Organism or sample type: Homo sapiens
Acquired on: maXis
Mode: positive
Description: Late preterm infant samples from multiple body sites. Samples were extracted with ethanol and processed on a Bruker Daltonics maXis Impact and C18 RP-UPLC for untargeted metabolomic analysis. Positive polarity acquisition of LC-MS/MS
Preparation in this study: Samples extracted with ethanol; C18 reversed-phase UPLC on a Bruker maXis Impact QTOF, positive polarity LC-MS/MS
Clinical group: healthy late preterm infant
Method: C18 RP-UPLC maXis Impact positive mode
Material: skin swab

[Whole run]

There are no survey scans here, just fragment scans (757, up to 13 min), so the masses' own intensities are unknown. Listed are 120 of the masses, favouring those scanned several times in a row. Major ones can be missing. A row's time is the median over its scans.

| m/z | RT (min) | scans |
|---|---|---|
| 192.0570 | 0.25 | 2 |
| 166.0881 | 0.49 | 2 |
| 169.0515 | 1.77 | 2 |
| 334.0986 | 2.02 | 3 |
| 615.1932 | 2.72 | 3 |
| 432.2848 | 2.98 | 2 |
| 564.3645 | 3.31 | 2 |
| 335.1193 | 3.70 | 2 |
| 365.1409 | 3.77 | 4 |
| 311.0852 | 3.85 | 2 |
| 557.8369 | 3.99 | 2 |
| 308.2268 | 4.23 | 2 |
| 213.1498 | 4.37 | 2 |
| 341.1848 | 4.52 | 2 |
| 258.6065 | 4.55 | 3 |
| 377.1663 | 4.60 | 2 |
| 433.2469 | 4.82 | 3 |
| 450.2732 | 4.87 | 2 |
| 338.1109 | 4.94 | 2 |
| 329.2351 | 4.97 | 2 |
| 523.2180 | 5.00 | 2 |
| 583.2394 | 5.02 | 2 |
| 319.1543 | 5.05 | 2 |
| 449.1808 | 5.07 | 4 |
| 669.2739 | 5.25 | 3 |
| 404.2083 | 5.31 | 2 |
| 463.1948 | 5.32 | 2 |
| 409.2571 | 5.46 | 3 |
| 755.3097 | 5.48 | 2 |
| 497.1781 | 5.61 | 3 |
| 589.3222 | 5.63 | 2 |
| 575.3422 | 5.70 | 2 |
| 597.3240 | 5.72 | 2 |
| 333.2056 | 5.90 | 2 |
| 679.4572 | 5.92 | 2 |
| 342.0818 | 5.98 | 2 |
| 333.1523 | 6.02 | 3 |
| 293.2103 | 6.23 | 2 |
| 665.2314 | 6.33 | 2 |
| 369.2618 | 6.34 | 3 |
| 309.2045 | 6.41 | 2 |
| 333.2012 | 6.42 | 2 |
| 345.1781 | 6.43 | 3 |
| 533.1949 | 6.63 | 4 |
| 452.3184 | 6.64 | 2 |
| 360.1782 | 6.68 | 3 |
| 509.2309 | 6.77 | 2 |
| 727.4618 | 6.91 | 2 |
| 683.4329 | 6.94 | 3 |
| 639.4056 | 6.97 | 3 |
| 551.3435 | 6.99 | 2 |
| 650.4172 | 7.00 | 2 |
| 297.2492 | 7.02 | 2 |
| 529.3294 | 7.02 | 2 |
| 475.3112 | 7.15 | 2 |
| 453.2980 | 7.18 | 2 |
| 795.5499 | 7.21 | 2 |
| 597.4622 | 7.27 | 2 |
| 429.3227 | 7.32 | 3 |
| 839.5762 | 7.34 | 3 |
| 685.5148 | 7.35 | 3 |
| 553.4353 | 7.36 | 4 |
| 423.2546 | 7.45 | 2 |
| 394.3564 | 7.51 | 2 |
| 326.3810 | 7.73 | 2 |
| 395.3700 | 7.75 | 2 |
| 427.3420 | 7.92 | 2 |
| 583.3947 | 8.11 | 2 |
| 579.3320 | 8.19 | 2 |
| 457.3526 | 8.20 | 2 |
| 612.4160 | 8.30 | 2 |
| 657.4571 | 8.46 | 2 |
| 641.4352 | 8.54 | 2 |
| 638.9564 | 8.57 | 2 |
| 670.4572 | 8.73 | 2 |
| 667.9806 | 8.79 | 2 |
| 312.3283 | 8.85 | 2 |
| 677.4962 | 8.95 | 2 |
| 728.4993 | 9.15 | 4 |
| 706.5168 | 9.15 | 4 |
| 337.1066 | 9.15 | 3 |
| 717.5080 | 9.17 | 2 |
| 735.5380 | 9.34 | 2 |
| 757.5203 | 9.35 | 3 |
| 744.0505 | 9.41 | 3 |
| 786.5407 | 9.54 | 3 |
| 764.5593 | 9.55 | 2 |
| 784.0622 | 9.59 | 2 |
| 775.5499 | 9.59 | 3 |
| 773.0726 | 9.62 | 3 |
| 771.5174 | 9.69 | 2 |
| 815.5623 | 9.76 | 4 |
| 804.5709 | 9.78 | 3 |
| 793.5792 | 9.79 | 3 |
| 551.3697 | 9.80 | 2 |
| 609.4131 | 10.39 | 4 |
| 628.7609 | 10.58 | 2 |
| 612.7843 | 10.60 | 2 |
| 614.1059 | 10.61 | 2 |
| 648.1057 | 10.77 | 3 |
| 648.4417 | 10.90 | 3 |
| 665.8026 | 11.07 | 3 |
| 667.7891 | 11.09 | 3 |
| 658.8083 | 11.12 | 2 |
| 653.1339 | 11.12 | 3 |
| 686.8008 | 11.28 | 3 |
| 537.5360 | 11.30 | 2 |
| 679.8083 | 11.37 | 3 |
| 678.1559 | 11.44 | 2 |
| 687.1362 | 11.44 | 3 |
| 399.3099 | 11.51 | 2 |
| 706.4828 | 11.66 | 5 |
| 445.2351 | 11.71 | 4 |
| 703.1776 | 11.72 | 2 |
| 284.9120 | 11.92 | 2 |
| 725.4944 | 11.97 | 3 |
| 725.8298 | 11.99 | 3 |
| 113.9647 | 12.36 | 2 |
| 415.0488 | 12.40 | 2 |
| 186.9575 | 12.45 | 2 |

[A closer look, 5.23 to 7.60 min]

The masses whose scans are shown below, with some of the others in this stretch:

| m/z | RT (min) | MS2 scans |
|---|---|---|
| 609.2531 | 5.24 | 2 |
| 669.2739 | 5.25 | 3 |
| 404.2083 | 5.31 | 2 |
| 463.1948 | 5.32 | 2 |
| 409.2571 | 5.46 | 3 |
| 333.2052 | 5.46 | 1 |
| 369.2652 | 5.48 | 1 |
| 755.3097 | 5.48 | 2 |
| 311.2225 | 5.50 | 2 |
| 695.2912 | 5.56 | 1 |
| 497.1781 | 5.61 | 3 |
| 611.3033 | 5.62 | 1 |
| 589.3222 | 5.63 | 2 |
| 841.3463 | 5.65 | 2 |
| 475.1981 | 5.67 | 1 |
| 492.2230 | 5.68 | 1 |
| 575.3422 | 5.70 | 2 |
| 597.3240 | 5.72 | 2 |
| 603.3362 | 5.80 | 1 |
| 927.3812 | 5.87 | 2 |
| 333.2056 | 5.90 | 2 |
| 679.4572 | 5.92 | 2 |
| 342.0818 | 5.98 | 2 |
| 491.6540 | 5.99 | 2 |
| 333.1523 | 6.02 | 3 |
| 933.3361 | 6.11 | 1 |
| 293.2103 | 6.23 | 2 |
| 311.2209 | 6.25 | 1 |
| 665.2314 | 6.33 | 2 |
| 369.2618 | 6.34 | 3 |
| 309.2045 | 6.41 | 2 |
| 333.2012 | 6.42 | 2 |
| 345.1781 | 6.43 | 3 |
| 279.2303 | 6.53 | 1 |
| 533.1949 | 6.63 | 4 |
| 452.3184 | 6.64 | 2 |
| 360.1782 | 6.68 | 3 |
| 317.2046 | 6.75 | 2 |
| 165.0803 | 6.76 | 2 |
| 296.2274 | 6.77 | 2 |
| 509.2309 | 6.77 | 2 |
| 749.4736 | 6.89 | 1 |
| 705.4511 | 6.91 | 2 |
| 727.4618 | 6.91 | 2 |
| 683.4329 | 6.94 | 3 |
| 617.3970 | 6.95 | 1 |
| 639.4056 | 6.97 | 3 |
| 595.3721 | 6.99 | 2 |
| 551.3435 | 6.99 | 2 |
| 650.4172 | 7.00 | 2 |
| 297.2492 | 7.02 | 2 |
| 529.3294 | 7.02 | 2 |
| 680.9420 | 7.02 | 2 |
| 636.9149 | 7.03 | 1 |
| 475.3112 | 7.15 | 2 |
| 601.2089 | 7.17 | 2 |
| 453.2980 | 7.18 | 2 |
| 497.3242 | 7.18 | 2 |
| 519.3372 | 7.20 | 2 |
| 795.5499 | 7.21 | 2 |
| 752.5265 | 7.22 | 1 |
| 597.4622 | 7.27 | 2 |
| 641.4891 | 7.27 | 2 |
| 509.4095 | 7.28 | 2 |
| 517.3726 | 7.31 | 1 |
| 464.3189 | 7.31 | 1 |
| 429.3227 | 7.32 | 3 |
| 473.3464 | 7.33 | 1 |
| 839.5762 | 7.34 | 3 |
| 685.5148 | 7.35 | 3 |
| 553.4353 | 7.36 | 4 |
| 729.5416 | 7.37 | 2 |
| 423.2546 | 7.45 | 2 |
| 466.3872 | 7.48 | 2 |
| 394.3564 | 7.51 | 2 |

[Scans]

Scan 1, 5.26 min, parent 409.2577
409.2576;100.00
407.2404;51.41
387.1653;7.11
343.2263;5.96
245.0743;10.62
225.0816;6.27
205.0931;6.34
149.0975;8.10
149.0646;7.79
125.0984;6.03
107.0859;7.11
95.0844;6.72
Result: Ion formula probably C23H37O6+. This scan alone may not settle the call.

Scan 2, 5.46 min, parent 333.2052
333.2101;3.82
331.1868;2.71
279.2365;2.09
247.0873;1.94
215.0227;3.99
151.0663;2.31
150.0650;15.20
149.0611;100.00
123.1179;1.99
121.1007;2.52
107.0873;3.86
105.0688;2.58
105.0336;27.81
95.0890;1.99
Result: Ion C20H29O4+, likely [M+H]+ of C20H28O4; structure open. This scan alone may not settle the call. Estimated probability 0.75.
Assigned peaks:
- 105.0336 C7H5O+
- 149.0611 C9H9O2+
- 333.2101 C20H29O4+ precursor

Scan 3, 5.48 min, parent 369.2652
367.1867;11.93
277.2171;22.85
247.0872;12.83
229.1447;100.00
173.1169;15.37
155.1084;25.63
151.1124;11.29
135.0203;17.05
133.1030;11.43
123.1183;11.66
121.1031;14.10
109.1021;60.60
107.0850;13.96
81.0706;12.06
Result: Ion C21H37O5+, likely [M+H]+ of C21H36O5; structure open. Estimated probability 0.76.
Assigned peaks:
- 81.0706 C6H9+
- 107.0850 C8H11+
- 109.1021 C8H13+
- 121.1031 C9H13+
- 123.1183 C9H15+
- 133.1030 C10H13+
- 151.1124 C10H15O+
- 155.1084 C9H15O2+
- 173.1169 C9H17O3+
- 229.1447 C12H21O4+
- 277.2171 C18H29O2+ (C3H8O3 lost)

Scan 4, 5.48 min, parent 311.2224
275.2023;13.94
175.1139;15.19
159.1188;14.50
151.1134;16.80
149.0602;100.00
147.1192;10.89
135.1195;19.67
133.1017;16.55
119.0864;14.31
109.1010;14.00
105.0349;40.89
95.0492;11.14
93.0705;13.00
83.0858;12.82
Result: Ion formula probably C18H31O4+. Estimated probability 0.83.
Assigned peaks:
- 83.0858 C6H11+
- 93.0705 C7H9+
- 95.0492 C6H7O+
- 105.0349 C7H5O+
- 109.1010 C8H13+
- 119.0864 C9H11+
- 133.1017 C10H13+
- 149.0602 C9H9O2+
- 151.1134 C10H15O+
- 159.1188 C12H15+
- 275.2023 C18H27O2+ (2 H2O lost)

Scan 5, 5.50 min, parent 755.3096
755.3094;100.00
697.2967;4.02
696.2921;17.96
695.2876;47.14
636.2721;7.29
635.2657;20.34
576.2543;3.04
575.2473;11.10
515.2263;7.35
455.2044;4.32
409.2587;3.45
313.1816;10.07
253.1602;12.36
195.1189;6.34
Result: Ion formula probably C34H52NaO17+. Estimated probability 0.67.
Assigned peaks:
- 195.1189 C15H15+
- 253.1602 C18H21O+
- 455.2044 C24H32NaO7+
- 575.2473 C28H40NaO11+
- 695.2876 C32H48NaO15+ (C2H4O2 lost)
- 755.3094 C34H52NaO17+ precursor

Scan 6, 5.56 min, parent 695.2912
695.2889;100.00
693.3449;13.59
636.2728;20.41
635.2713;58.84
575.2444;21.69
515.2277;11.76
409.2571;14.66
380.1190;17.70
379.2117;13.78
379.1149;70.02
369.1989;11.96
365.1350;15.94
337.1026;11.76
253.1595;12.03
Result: Ion C32H48NaO15+, likely [M+Na]+ of C32H48O15; structure open. This scan alone may not settle the call. Estimated probability 0.75.
Assigned peaks:
- 515.2277 C26H36NaO9+
- 695.2889 C32H48NaO15+ precursor

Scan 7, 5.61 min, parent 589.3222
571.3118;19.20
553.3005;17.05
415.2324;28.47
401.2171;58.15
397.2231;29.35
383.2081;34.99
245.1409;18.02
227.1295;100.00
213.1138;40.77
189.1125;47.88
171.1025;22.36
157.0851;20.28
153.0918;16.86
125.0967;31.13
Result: Ion formula probably C29H49O12+.
Assigned peaks:
- 125.0967 C8H13O+
- 153.0918 C9H13O2+
- 157.0851 C8H13O3+
- 171.1025 C9H15O3+
- 189.1125 C9H17O4+
- 213.1138 C11H17O4+
- 227.1295 C12H19O4+
- 245.1409 C12H21O5+
- 383.2081 C20H31O7+
- 397.2231 C21H33O7+
- 401.2171 C20H33O8+
- 415.2324 C21H35O8+
- 553.3005 C29H45O10+ (2 H2O lost)
- 571.3118 C29H47O11+ (H2O lost)

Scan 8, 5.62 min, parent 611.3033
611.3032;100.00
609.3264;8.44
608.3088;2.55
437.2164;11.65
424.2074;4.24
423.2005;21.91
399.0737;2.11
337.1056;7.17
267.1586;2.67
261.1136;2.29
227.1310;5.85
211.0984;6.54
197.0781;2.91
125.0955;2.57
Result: Ion C29H48NaO12+, likely [M+Na]+ of C29H48O12; structure open. Estimated probability 0.79.
Assigned peaks:
- 197.0781 C8H14NaO4+
- 211.0984 C11H15O4+
- 261.1136 C15H17O4+
- 611.3032 C29H48NaO12+ precursor

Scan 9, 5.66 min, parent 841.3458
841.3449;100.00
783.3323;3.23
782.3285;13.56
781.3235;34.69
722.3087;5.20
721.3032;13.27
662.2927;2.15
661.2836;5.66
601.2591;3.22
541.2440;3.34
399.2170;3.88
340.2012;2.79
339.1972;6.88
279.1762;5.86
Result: Neutral losses: C2H4O2 to 781.3235, C6H12O6 to 661.2836.

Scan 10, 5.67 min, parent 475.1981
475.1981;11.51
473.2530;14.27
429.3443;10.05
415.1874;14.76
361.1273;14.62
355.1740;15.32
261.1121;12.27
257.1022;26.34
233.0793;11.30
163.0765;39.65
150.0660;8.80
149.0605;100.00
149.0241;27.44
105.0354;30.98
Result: Ion formula probably C25H31O9+. This ion alone may not settle the call. Estimated probability 0.66.
Assigned peaks:
- 105.0354 C7H5O+
- 149.0241 C8H5O3+
- 149.0605 C9H9O2+
- 163.0765 C10H11O2+
- 233.0793 C13H13O4+
- 257.1022 C12H17O6+
- 261.1121 C15H17O4+
- 355.1740 C18H27O7+
- 361.1273 C19H21O7+
- 475.1981 C25H31O9+ precursor

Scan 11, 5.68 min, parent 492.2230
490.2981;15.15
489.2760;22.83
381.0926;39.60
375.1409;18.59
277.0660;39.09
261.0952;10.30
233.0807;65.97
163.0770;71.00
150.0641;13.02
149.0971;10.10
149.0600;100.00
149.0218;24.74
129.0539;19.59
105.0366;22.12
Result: Ion C25H34NO9+, likely [M+NH4]+ of C25H30O9; structure open. This ion alone may not settle the call. Estimated probability 0.83.
Assigned peaks:
- 129.0539 C6H9O3+
- 149.0218 C8H5O3+
- 149.0600 C9H9O2+
- 149.0971 C10H13O+
- 163.0770 C10H11O2+
- 233.0807 C13H13O4+
- 261.0952 C11H17O7+
- 375.1409 C20H23O7+

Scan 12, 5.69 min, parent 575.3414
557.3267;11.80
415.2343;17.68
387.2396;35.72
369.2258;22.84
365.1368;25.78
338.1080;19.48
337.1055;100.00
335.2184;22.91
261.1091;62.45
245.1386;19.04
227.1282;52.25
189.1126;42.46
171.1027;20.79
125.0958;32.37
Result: Ion formula probably C29H51O11+. Estimated probability 0.72.
Assigned peaks:
- 125.0958 C8H13O+
- 171.1027 C9H15O3+
- 189.1126 C9H17O4+
- 227.1282 C12H19O4+
- 245.1386 C12H21O5+
- 335.2184 C20H31O4+
- 369.2258 C20H33O6+
- 387.2396 C20H35O7+
- 415.2343 C21H35O8+
- 557.3267 C29H49O10+ (H2O lost)

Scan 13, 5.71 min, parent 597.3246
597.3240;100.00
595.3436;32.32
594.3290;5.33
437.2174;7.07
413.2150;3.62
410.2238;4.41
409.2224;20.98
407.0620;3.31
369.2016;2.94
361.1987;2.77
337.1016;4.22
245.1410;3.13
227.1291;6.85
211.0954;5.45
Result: The ion is C29H50NaO11+.

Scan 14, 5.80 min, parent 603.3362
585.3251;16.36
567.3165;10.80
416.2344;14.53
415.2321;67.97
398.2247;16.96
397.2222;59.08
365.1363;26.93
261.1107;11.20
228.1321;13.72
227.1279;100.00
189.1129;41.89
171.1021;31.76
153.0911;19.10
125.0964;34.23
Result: Ion formula probably C30H51O12+.
Assigned peaks:
- 125.0964 C8H13O+
- 153.0911 C9H13O2+
- 171.1021 C9H15O3+
- 189.1129 C9H17O4+
- 227.1279 C12H19O4+
- 261.1107 C15H17O4+
- 397.2222 C21H33O7+
- 415.2321 C21H35O8+
- 567.3165 C30H47O10+ (2 H2O lost)
- 585.3251 C30H49O11+ (H2O lost)

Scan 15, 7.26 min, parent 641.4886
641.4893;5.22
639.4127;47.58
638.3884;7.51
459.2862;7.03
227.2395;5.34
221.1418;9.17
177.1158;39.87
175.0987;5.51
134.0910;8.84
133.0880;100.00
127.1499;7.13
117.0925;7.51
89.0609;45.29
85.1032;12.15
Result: Ion C33H69O11+, likely [M+H]+ of C33H68O11; structure open. This scan alone may not settle the call. Estimated probability 0.87.
Assigned peaks:
- 85.1032 C6H13+
- 89.0609 C4H9O2+
- 117.0925 C6H13O2+
- 127.1499 C9H19+
- 133.0880 C6H13O3+
- 175.0987 C8H15O4+
- 227.2395 C15H31O+
- 459.2862 C20H43O11+
- 641.4893 C33H69O11+ precursor
Possible structures for C33H68O11 [M+H]+ (probability):
- C13-Alcohol-10-ethoxylate, CCCCCCCCCCCCCOCCOCCOCCOCCOCCOCCOCCOCCOCCOCCO 0.27
- not listed 0.73

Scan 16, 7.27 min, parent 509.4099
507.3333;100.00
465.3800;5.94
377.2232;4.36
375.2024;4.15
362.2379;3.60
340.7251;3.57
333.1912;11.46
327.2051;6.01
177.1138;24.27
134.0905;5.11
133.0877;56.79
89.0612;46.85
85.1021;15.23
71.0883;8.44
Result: Ion C27H57O8+, likely [M+H]+ of C27H56O8; structure open. This scan alone may not settle the call. Estimated probability 0.86.
Assigned peaks:
- 85.1021 C6H13+
- 327.2051 C14H31O8+
- 465.3800 C25H53O7+ (C2H4O lost)
Possible structures for C27H56O8 [M+H]+ (probability):
- CCCCCCCCCCCCCOCCOCCOCCOCCOCCOCCOCCO 0.10
- CC(C)CCCCCCCCCCOCCOCCOCCOCCOCCOCCOCCO 0.08
- not listed 0.82

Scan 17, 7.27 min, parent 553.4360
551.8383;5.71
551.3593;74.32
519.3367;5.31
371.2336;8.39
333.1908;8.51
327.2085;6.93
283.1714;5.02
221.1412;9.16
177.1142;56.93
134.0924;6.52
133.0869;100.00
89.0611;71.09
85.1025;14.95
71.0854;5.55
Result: Ion C29H61O9+, likely [M+H]+ of C29H60O9; structure open. This scan alone may not settle the call. Estimated probability 0.87.
Assigned peaks:
- 71.0854 C5H11+
- 85.1025 C6H13+
- 89.0611 C4H9O2+
- 133.0869 C6H13O3+
- 177.1142 C8H17O4+
- 221.1412 C10H21O5+
Possible structures for C29H60O9 [M+H]+ (probability):
- CCCCCCCCCCCCCOCCOCCOCCOCCOCCOCCOCCOCCO 0.19
- not listed 0.81

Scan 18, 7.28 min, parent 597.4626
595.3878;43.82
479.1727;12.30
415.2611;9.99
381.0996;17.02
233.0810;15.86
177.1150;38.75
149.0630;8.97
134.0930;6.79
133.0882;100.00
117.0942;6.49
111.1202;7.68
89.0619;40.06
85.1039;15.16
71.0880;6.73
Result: Ion formula probably C31H65O10+. This scan alone may not settle the call. Some main peaks are unassigned, so the spectrum may be mixed.

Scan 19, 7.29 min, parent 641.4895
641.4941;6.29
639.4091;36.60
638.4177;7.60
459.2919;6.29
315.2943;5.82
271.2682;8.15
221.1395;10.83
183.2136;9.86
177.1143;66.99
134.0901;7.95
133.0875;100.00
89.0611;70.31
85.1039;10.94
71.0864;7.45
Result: Ion C33H69O11+, likely [M+H]+ of C33H68O11; structure open. Estimated probability 0.85. Likely class: Organooxygen compounds. This scan alone may not settle the call.
Assigned peaks:
- 71.0864 C5H11+
- 89.0611 C4H9O2+
- 133.0875 C6H13O3+
- 177.1143 C8H17O4+
- 221.1395 C10H21O5+
Possible structures for C33H68O11 [M+H]+ (probability):
- C13-Alcohol-10-ethoxylate, CCCCCCCCCCCCCOCCOCCOCCOCCOCCOCCOCCOCCOCCOCCO 0.27
- not listed 0.73

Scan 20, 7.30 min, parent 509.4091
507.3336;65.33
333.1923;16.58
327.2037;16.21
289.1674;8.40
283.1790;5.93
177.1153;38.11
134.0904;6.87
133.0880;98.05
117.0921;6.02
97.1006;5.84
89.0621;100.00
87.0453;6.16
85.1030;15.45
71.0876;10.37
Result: Ion formula probably C27H57O8+. Some main peaks are unassigned, so the spectrum may be mixed.

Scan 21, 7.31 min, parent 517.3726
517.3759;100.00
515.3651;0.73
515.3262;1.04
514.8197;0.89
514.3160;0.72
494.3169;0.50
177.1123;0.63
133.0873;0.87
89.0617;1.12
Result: The ion is C26H54NaO8+. This ion alone may not settle the call.

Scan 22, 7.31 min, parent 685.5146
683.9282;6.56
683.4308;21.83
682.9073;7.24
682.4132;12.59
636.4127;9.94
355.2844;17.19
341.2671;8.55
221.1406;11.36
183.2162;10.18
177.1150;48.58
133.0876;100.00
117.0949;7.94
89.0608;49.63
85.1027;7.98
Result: Ion C35H73O12+, likely [M+H]+ of C35H72O12; structure open. Estimated probability 0.87.
Assigned peaks:
- 85.1027 C6H13+
- 89.0608 C4H9O2+
- 133.0876 C6H13O3+
- 221.1406 C10H21O5+
- 341.2671 C20H37O4+
- 355.2844 C21H39O4+
Possible structures for C35H72O12 [M+H]+ (probability):
- CCCCCCCCCCCCCOCCOCCOCCOCCOCCOCCOCCOCCOCCOCCOCCO 0.42
- CC(C)CCCCCCCCCCOCCOCCOCCOCCOCCOCCOCCOCCOCCOCCOCCO 0.05
- not listed 0.53

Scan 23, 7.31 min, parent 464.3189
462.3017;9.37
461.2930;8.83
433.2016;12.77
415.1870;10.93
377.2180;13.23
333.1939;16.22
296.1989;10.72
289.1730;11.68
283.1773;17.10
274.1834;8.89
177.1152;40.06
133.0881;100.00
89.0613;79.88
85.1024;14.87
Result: By mass alone: 89.0613 C4H9O2+, 85.1024 C6H13+.

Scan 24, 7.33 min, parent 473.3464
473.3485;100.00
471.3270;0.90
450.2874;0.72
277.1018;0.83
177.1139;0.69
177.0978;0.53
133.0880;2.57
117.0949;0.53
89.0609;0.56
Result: Ion C24H50NaO7+, likely [M+Na]+ of C24H50O7; structure open. This scan alone may not settle the call. Estimated probability 0.77.
Possible structures for C24H50O7 [M+Na]+ (probability):
- Hexaethylene glycol monododecyl ether, CCCCCCCCCCCCOCCOCCOCCOCCOCCOCCO 0.33
- not listed 0.67

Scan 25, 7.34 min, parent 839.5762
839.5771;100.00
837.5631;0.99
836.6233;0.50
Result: Ion formula probably C41H84NaO15+. This scan alone may not settle the call.

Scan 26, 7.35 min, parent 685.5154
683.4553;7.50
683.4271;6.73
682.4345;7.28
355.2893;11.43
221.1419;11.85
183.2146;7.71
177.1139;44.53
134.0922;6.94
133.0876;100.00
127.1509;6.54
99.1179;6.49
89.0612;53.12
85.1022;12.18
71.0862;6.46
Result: Ion C35H73O12+, likely [M+H]+ of C35H72O12; structure open. Estimated probability 0.89.
Assigned peaks:
- 71.0862 C5H11+
- 85.1022 C6H13+
- 89.0612 C4H9O2+
- 99.1179 C7H15+
- 133.0876 C6H13O3+
- 177.1139 C8H17O4+
Possible structures for C35H72O12 [M+H]+ (probability):
- CCCCCCCCCCCCCOCCOCCOCCOCCOCCOCCOCCOCCOCCOCCOCCO 0.42
- CC(C)CCCCCCCCCCOCCOCCOCCOCCOCCOCCOCCOCCOCCOCCOCCO 0.05
- not listed 0.53

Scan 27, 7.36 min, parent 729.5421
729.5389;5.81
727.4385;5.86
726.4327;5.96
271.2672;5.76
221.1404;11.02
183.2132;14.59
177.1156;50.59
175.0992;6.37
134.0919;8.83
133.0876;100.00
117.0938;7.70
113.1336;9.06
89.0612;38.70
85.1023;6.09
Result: Ion formula probably C37H77O13+. This ion alone may not settle the call. Estimated probability 0.81.
Assigned peaks:
- 85.1023 C6H13+
- 89.0612 C4H9O2+
- 113.1336 C8H17+
- 133.0876 C6H13O3+
- 183.2132 C13H27+
- 221.1404 C10H21O5+
- 729.5389 C37H77O13+ precursor

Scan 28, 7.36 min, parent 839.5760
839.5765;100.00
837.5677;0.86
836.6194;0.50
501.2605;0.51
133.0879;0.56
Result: Ion formula probably C41H84NaO15+. This scan alone may not settle the call.

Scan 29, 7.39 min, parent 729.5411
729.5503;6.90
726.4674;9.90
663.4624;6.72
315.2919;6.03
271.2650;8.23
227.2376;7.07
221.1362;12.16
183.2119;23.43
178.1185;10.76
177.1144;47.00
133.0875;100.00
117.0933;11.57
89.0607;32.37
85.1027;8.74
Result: Ion formula probably C37H77O13+. This ion alone may not settle the call. Estimated probability 0.74.
Assigned peaks:
- 85.1027 C6H13+
- 89.0607 C4H9O2+
- 133.0875 C6H13O3+
- 177.1144 C8H17O4+
- 183.2119 C13H27+
- 221.1362 C10H21O5+
- 227.2376 C15H31O+
- 271.2650 C17H35O2+
- 315.2919 C19H39O3+
- 663.4624 C35H67O11+

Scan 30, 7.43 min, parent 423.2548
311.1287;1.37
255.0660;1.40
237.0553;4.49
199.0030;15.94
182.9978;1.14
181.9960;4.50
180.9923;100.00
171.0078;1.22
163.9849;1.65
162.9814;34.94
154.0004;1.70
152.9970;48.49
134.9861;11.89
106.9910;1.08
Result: The ion is C20H40O7P+. This scan alone may not settle the call. Some main peaks are unassigned, so the spectrum may be mixed.

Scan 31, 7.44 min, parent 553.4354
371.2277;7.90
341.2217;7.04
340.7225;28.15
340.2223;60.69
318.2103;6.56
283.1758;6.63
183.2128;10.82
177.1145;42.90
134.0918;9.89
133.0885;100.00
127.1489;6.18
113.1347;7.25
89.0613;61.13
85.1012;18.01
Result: The ion is C29H61O9+. This scan alone may not settle the call. Some main peaks are unassigned, so the spectrum may be mixed.

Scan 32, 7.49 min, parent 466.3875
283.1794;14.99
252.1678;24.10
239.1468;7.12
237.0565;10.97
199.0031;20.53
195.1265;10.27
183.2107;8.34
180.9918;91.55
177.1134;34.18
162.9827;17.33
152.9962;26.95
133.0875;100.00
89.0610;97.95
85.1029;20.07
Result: By mass alone: 89.0610 C4H9O2+, 85.1029 C6H13+.

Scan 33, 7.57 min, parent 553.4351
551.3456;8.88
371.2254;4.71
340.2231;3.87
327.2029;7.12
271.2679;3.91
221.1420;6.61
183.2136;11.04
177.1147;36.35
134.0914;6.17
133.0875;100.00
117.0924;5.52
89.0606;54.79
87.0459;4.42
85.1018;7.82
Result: Ion C29H61O9+, likely [M+H]+ of C29H60O9; structure open. Estimated probability 0.86. Likely class: Organooxygen compounds. This scan alone may not settle the call.
Assigned peaks:
- 85.1018 C6H13+
- 87.0459 C4H7O2+
- 89.0606 C4H9O2+
- 117.0924 C6H13O2+
- 133.0875 C6H13O3+
- 327.2029 C14H31O8+
- 371.2254 C16H35O9+
Possible structures for C29H60O9 [M+H]+ (probability):
- CCCCCCCCCCCCCOCCOCCOCCOCCOCCOCCOCCOCCO 0.29
- CC(C)CCCCCCCCCCOCCOCCOCCOCCOCCOCCOCCOCCO 0.04
- not listed 0.67

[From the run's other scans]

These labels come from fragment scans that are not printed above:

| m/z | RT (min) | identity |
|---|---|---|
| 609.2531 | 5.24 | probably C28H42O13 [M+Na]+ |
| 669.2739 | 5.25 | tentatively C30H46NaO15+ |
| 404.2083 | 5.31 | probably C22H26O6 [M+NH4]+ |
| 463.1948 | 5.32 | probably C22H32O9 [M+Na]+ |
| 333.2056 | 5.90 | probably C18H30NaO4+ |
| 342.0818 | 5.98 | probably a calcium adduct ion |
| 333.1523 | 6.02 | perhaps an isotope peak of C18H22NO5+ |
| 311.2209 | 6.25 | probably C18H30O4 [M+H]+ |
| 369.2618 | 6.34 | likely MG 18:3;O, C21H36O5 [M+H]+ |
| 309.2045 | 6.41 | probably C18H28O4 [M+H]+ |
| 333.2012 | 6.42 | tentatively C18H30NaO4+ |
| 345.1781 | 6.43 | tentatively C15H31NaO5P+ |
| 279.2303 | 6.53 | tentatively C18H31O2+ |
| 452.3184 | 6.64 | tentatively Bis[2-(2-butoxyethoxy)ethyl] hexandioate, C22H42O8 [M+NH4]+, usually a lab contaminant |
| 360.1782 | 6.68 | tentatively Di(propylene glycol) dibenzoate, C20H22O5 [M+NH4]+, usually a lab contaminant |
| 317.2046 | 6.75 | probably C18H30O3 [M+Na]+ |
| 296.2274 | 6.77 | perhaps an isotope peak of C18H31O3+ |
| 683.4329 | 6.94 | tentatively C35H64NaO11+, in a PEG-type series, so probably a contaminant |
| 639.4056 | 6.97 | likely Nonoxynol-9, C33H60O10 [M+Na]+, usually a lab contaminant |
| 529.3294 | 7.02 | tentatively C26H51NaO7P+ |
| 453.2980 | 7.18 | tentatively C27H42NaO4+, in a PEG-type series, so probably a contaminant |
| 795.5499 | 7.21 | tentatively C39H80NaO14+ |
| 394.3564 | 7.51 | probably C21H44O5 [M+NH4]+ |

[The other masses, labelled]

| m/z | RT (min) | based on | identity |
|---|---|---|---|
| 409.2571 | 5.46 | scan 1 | tentatively C23H37O6+ |
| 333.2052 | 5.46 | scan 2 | probably C20H28O4 [M+H]+ |
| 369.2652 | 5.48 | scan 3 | probably C21H36O5 [M+H]+ |
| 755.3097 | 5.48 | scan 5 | tentatively C34H52NaO17+ |
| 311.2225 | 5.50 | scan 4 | tentatively C18H31O4+ |
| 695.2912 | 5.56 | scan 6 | probably C32H48O15 [M+Na]+ |
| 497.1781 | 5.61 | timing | probably [M+Na]+ of the molecule that gives 492.2230 (C25H30O9) |
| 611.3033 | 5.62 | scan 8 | probably C29H48O12 [M+Na]+ |
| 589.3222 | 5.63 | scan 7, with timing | probably [M+H]+ of the molecule that gives 611.3033 (C29H48O12) |
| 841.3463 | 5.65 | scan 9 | unknown |
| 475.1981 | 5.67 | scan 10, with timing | probably [M+H]+ of the molecule that gives 492.2230 (C25H30O9) |
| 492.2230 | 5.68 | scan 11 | probably C25H30O9 [M+NH4]+ |
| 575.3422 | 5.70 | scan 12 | tentatively C29H51O11+ |
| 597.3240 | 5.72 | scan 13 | probably C29H50NaO11+ |
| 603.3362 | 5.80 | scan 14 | tentatively C30H51O12+ |
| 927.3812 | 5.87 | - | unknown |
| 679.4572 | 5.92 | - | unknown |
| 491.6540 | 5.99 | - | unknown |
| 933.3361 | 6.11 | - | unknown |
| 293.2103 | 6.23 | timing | probably [M+H-H2O]+ of the molecule that gives 311.2209 (C18H30O4) |
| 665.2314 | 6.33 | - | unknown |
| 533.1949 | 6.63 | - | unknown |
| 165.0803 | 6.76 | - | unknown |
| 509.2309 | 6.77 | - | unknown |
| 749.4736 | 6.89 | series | likely an ethoxylated polymer, in a series with steps of C2H4O |
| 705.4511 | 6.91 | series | likely an ethoxylated polymer, in a series with steps of C2H4O |
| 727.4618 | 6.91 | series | likely an ethoxylated polymer, in a series with steps of C2H4O |
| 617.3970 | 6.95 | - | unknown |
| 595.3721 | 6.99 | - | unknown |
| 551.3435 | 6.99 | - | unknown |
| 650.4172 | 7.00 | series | likely an ethoxylated polymer, in a series with steps of C2H4O |
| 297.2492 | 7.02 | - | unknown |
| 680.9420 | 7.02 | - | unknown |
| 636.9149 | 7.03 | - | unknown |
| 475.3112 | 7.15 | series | likely an ethoxylated polymer, in a series with steps of C2H4O |
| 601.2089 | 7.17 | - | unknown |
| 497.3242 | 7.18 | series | likely an ethoxylated polymer, in a series with steps of C2H4O |
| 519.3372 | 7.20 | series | likely an ethoxylated polymer, in a series with steps of C2H4O |
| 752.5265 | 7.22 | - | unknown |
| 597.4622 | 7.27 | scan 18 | tentatively C31H65O10+ (the spectrum may be mixed), in a PEG-type series, so probably a contaminant |
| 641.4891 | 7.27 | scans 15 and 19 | probably C33H68O11 [M+H]+, in a PEG-type series, so probably a contaminant |
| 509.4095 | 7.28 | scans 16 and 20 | probably C27H56O8 [M+H]+, in a PEG-type series, so probably a contaminant |
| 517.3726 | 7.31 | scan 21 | probably C26H54NaO8+ |
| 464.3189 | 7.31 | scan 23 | unknown |
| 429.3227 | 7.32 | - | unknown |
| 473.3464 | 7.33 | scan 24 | probably C24H50O7 [M+Na]+ |
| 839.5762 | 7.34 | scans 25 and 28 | tentatively C41H84NaO15+ |
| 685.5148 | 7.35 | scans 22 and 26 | probably C35H72O12 [M+H]+, in a PEG-type series, so probably a contaminant |
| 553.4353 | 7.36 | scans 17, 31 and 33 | probably C29H60O9 [M+H]+, in a PEG-type series, so probably a contaminant |
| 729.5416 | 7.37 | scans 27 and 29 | tentatively C37H77O13+, in a PEG-type series, so probably a contaminant |
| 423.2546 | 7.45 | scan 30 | probably C20H40O7P+ (the spectrum may be mixed) |
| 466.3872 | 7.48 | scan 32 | unknown |

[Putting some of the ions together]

- At 5.62 min, 2 masses probably come from one molecule, C29H48O12: 611.3033 [M+Na]+ and 589.3222 [M+H]+.
- At 5.68 min, 3 masses probably come from one molecule, C25H30O9: 492.2230 [M+NH4]+, 475.1981 [M+H]+ and 497.1781 [M+Na]+.
- At 6.25 min, 2 masses probably come from one molecule, C18H30O4: 311.2209 [M+H]+ and 293.2103 [M+H-H2O]+.